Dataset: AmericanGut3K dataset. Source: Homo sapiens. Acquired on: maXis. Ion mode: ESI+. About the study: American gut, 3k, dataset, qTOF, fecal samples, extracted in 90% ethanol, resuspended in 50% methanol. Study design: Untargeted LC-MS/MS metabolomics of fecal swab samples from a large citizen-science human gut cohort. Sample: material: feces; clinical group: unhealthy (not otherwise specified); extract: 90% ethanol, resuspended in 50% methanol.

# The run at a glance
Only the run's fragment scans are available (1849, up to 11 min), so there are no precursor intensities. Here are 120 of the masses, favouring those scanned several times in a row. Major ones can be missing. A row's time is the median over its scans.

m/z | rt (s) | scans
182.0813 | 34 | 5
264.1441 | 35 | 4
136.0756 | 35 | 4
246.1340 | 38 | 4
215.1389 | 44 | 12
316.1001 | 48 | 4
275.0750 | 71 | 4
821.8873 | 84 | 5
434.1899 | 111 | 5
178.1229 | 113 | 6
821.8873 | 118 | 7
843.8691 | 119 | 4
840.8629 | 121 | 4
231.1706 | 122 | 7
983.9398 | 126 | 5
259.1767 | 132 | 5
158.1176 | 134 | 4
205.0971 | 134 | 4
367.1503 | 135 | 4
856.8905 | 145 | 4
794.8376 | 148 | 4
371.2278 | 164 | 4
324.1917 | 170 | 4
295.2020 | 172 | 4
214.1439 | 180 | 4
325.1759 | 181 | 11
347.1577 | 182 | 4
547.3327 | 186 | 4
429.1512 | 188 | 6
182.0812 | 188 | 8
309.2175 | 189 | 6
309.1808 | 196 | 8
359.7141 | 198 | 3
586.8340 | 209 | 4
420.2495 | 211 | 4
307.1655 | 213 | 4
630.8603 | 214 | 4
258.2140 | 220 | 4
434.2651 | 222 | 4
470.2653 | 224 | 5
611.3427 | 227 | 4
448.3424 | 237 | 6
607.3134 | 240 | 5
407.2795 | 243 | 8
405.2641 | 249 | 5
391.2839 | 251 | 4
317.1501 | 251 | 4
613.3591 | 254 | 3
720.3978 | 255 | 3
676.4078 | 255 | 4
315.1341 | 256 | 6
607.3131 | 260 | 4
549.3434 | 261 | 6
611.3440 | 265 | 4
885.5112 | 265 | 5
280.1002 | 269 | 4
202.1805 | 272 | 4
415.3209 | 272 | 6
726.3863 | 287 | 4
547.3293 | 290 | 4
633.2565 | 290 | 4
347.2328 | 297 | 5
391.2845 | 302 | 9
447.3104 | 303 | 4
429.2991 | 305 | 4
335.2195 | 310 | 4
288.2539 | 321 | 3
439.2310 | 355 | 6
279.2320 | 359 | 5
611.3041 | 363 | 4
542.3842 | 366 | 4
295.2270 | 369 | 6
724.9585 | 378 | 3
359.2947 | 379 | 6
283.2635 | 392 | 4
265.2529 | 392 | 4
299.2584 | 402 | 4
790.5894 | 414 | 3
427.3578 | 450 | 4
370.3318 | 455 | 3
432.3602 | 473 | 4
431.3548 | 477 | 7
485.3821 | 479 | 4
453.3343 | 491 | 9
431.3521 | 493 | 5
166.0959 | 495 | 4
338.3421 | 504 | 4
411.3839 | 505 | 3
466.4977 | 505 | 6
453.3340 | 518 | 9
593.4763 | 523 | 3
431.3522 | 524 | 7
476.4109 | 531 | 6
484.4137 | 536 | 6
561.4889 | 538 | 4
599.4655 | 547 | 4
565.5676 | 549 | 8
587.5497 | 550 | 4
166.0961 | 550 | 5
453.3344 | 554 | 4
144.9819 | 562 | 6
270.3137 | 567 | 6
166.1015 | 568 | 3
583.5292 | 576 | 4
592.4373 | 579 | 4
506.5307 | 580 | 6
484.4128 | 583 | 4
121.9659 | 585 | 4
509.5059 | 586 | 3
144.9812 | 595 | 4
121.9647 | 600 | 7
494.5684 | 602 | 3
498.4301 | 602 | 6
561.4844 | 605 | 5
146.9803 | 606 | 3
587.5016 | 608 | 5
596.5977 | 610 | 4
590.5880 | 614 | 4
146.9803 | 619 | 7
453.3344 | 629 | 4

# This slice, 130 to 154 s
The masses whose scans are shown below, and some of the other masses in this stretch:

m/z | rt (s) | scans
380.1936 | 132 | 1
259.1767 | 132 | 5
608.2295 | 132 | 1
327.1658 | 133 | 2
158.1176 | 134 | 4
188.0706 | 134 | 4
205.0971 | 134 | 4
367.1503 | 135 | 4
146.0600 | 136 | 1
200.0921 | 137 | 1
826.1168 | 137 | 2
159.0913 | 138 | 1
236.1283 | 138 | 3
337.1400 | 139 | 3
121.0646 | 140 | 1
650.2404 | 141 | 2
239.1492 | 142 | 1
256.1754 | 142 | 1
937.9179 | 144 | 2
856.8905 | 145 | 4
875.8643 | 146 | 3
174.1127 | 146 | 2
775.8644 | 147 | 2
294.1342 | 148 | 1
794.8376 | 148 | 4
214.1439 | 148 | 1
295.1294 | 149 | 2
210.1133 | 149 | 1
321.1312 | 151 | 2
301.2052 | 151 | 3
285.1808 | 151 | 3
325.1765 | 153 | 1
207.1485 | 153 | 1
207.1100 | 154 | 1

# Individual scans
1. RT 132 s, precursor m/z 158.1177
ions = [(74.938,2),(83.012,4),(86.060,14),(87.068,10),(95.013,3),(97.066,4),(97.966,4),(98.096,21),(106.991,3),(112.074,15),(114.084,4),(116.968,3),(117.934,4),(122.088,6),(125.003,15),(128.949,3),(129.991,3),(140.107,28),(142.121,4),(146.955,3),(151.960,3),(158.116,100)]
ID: Assigned product ions: 140.107 C8H14NO+, 98.096 C6H12N+. Composition C8H16NO2+; not identified further. Confidence 0.97.

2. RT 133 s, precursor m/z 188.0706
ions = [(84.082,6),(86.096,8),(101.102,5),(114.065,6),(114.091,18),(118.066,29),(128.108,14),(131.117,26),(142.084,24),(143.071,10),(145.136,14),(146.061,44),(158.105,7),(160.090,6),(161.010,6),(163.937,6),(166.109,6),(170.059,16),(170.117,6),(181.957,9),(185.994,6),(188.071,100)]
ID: Tentative composition C11H10NO2+.

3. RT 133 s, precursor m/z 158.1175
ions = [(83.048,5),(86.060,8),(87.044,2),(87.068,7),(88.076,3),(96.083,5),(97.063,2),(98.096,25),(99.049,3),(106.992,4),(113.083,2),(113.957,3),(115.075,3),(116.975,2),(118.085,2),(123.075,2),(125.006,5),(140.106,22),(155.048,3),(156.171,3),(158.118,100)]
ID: Composition C8H16NO2+; not identified further. A better scan would help confirm this. Confidence 0.95.

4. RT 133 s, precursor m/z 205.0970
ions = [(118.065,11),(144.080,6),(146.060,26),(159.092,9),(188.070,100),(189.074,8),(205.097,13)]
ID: The precursor loses H3N (ammonia) to 188.070, CH2O2 (formic acid (or H2O + CO)) to 159.092. Diagnostic: 159.092 tryptophan immonium. [M+H]+, C11H12N2O2, c1(CC(N)C(=O)O)c[nH]c2ccccc12, Tryptophan [level 2] Could also be O=C(O)CNCc1c[nH]c2ccccc12.

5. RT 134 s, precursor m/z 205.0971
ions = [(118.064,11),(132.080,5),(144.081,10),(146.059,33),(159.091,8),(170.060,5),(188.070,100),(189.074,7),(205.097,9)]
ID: Level 2: Tryptophan | C11H12N2O2 | [M+H]+ | NC(Cc1c[nH]c2ccccc12)C(=O)O Alternative with the same formula: O=C(O)CNCc1c[nH]c2ccccc12.

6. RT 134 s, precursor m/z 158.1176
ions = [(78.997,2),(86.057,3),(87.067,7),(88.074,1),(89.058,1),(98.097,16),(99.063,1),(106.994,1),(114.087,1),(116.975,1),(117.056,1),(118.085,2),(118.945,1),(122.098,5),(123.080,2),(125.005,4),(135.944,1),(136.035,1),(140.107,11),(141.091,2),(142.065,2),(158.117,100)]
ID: Composition C8H16NO2+; not identified further. A better scan would help confirm this. Confidence 0.95.

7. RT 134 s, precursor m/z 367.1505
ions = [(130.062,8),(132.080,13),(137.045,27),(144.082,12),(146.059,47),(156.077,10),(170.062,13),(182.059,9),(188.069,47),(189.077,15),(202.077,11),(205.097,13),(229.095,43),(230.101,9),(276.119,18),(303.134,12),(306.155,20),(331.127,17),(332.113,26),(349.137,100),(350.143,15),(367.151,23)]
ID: Fragments: 349.137 C17H21N2O6+, 332.113 C17H18NO6+, 331.127 C17H19N2O5+, 205.097 C11H13N2O2+, 146.059 C9H8NO+, 132.080 C9H10N+. Likely 1-beta-D-Glucopyranosyl-L-tryptophan, NC(Cc1cn(C2OC(CO)C(O)C(O)C2O)c2ccccc12)C(=O)O or a close isomer (C17H22N2O7, [M+H]+). Confidence 0.70.
Structure candidates for C17H22N2O7 [M+H]+, most likely first:
1-beta-D-Glucopyranosyl-L-tryptophan, NC(Cc1cn(C2OC(CO)C(O)C(O)C2O)c2ccccc12)C(=O)O 18%
Tryptophan 2-C-mannoside, NC(Cc1c(C2OC(CO)C(O)C(O)C2O)[nH]c2ccccc12)C(=O)O 11%
none of these 71%

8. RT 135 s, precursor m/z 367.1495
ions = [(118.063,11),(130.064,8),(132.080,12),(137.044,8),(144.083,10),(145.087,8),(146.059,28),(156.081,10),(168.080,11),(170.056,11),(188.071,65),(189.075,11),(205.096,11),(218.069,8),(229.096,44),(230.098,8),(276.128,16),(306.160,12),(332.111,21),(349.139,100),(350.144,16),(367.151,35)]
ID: Peaks explained: 349.139 C17H21N2O6+, 229.096 C13H13N2O2+. Likely 1-beta-D-Glucopyranosyl-L-tryptophan, NC(Cc1cn(C2OC(CO)C(O)C(O)C2O)c2ccccc12)C(=O)O or a close isomer (C17H22N2O7, [M+H]+). Confidence 0.81.

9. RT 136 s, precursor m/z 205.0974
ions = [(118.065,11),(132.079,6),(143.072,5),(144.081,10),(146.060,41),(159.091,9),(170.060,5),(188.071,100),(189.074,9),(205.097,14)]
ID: Assigned ions: 188.071 C11H10NO2+, 170.060 C11H8NO+, 159.091 C10H11N2+, 146.060 C9H8NO+, 144.081 C10H10N+, 118.065 C8H8N+. Putatively Tryptophan (C11H12N2O2, [M+H]+): NC(Cc1c[nH]c2ccccc12)C(=O)O Alternative with the same formula: O=C(O)CNCc1c[nH]c2ccccc12.

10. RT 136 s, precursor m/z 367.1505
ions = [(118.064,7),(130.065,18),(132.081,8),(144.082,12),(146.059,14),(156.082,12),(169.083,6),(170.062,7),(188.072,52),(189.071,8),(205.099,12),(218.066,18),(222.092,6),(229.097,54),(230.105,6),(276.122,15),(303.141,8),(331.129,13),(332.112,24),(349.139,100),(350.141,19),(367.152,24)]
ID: Likely 1-beta-D-Glucopyranosyl-L-tryptophan, NC(Cc1cn(C2OC(CO)C(O)C(O)C2O)c2ccccc12)C(=O)O or a close isomer (C17H22N2O7, [M+H]+). A better scan would help confirm this. Confidence 0.70.
Structure candidates for C17H22N2O7 [M+H]+, most likely first:
1-beta-D-Glucopyranosyl-L-tryptophan, NC(Cc1cn(C2OC(CO)C(O)C(O)C2O)c2ccccc12)C(=O)O 17%
Tryptophan 2-C-mannoside, NC(Cc1c(C2OC(CO)C(O)C(O)C2O)[nH]c2ccccc12)C(=O)O 10%
none of these 73%

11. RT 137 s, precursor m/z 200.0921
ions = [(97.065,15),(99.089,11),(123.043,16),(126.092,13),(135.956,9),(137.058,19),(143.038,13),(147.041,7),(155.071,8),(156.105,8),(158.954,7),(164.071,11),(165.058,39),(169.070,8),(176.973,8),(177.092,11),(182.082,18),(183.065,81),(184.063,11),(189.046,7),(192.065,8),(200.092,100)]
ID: Composition C9H14NO4+; not identified further.

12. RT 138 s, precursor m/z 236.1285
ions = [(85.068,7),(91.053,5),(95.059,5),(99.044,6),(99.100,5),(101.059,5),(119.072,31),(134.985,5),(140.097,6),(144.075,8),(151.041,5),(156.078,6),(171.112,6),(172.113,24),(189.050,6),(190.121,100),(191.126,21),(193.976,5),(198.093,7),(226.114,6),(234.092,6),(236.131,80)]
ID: Losses from the precursor: CH2O2 + H2O to 172.113. Small ions: 101.059 C5H9O2+, 99.044 C5H7O2+.

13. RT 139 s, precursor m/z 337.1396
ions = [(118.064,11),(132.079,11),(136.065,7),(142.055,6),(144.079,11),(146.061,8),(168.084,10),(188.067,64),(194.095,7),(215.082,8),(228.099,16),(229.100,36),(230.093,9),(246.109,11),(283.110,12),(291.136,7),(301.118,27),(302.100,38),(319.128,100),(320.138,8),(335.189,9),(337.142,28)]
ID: Fragment formulas: 319.128 C16H19N2O5+, 302.100 C16H16NO5+. Tentative composition C16H21N2O6+. Confidence 0.57.

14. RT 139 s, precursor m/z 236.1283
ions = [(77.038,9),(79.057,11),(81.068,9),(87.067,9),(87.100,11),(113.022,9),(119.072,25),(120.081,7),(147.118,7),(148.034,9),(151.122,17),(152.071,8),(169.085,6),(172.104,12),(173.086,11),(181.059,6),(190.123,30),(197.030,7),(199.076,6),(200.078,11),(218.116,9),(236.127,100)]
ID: Fragment formulas: 169.085 C9H13O3+, 120.081 C8H10N+, 113.022 C5H5O3+, 77.038 C6H5+. Tentative composition C13H18NO3+.

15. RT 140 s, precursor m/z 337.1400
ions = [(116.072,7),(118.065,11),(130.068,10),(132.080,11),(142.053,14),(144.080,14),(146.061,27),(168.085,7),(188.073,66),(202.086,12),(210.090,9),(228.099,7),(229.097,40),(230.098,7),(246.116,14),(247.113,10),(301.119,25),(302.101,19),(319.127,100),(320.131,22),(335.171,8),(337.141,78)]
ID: Losses from the precursor: 2 H2O to 301.119. Small ions: 118.065 C8H8N+.

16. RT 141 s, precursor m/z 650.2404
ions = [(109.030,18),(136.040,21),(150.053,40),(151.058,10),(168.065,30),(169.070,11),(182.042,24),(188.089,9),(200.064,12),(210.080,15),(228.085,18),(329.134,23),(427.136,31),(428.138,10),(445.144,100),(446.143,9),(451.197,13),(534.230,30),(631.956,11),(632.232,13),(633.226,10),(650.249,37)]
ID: Assigned product ions: 445.144 C18H25N2O11+, 427.136 C23H23O8+. Tentative composition C26H40N3O16+. Confidence 0.63.

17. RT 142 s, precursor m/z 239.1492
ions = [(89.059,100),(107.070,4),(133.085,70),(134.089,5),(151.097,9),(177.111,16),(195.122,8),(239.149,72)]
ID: Likely pentaethylene glycol, OCCOCCOCCOCCOCCO or a close isomer (C10H22O6, [M+H]+). Confidence 0.81.
Structure candidates for C10H22O6 [M+H]+, most likely first:
pentaethylene glycol, OCCOCCOCCOCCOCCO 45%
none of these 55%

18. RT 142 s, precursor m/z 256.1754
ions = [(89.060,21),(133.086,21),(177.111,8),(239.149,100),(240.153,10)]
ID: Elutes with scan 17, and together they fit one molecule, C10H22O6, as [M+H]+ there and [M+NH4]+ here. Fragment formulas: 239.149 C10H23O6+, 133.086 C6H13O3+, 89.060 C4H9O2+. Likely pentaethylene glycol, OCCOCCOCCOCCOCCO or a close isomer (C10H22O6, [M+NH4]+). Confidence 0.73.
Structure candidates for C10H22O6 [M+NH4]+, most likely first:
pentaethylene glycol, OCCOCCOCCOCCOCCO 45%
none of these 55%

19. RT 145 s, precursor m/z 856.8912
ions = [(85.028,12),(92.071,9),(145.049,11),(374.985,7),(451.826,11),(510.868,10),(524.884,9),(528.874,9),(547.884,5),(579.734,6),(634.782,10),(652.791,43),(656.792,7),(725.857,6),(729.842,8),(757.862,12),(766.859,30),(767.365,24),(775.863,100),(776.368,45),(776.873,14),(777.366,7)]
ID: Small ions: 92.071 C3H10NO2+, 85.028 C4H5O2+.

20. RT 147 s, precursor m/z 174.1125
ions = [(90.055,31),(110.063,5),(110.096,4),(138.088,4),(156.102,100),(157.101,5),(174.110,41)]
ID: Peaks explained: 156.102 C8H14NO2+, 110.096 C7H12N+, 90.055 C3H8NO2+. Likely formula C8H15NO3 ([M+H]+, ion C8H16NO3+). Confidence 0.96.
Structure candidates for C8H15NO3 [M+H]+, most likely first:
swainsonine, OC1CN2CCCC(O)C2C1O 49%
1-(hydroxymethyl)-2,3,5,6,7,8-hexahydropyrrolizine-1,2-diol, OCC1(O)C(O)CN2CCCC21 6%
1,2,3,5,6,7,8,8a-octahydroindolizine-1,7,8-triol, OC1CCN2CCC(O)C2C1O 6%
none of these 39%

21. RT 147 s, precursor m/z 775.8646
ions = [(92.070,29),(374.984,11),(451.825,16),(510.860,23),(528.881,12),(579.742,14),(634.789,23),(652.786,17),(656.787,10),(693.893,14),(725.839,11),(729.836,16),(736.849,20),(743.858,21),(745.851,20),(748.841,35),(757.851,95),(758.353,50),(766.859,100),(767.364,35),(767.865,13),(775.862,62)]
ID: Losses from the precursor: H2O to 757.851, CH2O to 745.851. Small ions: 92.070 C3H10NO2+.

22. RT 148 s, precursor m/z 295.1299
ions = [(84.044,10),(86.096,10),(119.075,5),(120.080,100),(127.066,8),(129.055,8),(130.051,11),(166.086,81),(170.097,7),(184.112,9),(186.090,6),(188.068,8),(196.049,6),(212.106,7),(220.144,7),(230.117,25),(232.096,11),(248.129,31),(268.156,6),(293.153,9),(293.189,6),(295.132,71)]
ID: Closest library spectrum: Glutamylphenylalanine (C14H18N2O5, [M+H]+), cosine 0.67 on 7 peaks; too weak to name it. Tentative formulas, best first: C14H19N2O5+, score 0.37. Losses from the precursor: C5H7NO3 to 166.086. Small ions: 166.086 C9H12NO2+, 129.055 C6H9O3+, 120.080 C8H10N+, 86.096 C5H12N+, 84.044 C4H6NO+. Often a marker: 120.080 (phenylalanine immonium); isomers are possible.

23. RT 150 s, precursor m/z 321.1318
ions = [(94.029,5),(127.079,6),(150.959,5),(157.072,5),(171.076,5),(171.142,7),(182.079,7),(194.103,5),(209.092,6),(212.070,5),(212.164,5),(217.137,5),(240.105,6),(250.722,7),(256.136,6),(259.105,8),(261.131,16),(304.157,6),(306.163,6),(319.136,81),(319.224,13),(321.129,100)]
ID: Small ions: 171.076 C7H11N2O3+, 94.029 C5H4NO+.

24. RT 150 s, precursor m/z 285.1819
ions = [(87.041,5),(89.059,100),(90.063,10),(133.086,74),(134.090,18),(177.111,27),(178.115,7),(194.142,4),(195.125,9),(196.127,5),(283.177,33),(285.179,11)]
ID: Small ions: 133.086 C6H13O3+, 89.059 C4H9O2+. Often a marker: 133.086 (polyethylene glycol unit), 89.059 (polyethylene glycol unit); isomers are possible.

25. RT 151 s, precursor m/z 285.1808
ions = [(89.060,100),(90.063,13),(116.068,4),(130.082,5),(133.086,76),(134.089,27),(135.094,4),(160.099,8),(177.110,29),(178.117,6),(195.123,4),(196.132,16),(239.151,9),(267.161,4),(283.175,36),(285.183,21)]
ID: Tentative composition C14H25N2O4+. This ion alone may not settle the call. Confidence 0.54.

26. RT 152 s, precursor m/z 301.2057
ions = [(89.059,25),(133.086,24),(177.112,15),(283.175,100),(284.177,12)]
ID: Small ions: 89.059 C4H9O2+. Often a marker: 89.059 (polyethylene glycol unit); isomers are possible.

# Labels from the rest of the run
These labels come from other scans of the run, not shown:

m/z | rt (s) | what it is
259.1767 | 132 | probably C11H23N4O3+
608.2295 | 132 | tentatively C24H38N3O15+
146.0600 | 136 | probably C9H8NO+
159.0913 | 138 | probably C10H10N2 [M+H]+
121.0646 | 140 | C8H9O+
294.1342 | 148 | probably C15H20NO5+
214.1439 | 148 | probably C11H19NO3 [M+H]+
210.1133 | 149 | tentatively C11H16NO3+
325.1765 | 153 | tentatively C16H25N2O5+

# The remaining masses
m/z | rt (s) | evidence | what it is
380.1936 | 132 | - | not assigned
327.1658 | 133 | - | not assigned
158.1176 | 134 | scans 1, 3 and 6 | C8H16NO2+
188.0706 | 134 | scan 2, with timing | probably [M+H-NH3]+ of the molecule that gives 205.0971 (putatively Tryptophan or an isomer)
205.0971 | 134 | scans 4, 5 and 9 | putatively Tryptophan or an isomer, C11H12N2O2 [M+H]+
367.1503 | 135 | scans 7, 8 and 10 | likely 1-beta-D-Glucopyranosyl-L-tryptophan or an isomer, C17H22N2O7 [M+H]+
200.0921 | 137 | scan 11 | probably C9H14NO4+
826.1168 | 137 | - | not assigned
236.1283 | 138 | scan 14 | tentatively C13H18NO3+
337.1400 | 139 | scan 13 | tentatively C16H21N2O6+
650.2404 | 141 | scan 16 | tentatively C26H40N3O16+
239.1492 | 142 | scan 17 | likely pentaethylene glycol or an isomer, C10H22O6 [M+H]+, usually a lab contaminant
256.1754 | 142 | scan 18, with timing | probably [M+NH4]+ of the molecule that gives 239.1492 (likely pentaethylene glycol or an isomer), usually a lab contaminant
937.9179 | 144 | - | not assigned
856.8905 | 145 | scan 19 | not assigned
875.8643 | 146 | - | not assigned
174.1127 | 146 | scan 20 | probably C8H15NO3 [M+H]+
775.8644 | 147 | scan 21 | not assigned
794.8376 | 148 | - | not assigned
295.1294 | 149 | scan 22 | not assigned
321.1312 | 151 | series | probably an ethoxylated polymer, one of a series with steps of C2H4O
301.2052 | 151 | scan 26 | not assigned
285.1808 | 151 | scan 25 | tentatively C14H25N2O4+
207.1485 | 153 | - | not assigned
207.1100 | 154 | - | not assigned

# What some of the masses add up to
- At 134 s, 2 masses probably come from one molecule, putatively Tryptophan or an isomer (C11H12N2O2): 205.0971 [M+H]+ and 188.0706 [M+H-NH3]+.
- At 142 s, 2 masses probably come from one molecule, likely pentaethylene glycol or an isomer (C10H22O6), usually a lab contaminant: 239.1492 [M+H]+ and 256.1754 [M+NH4]+.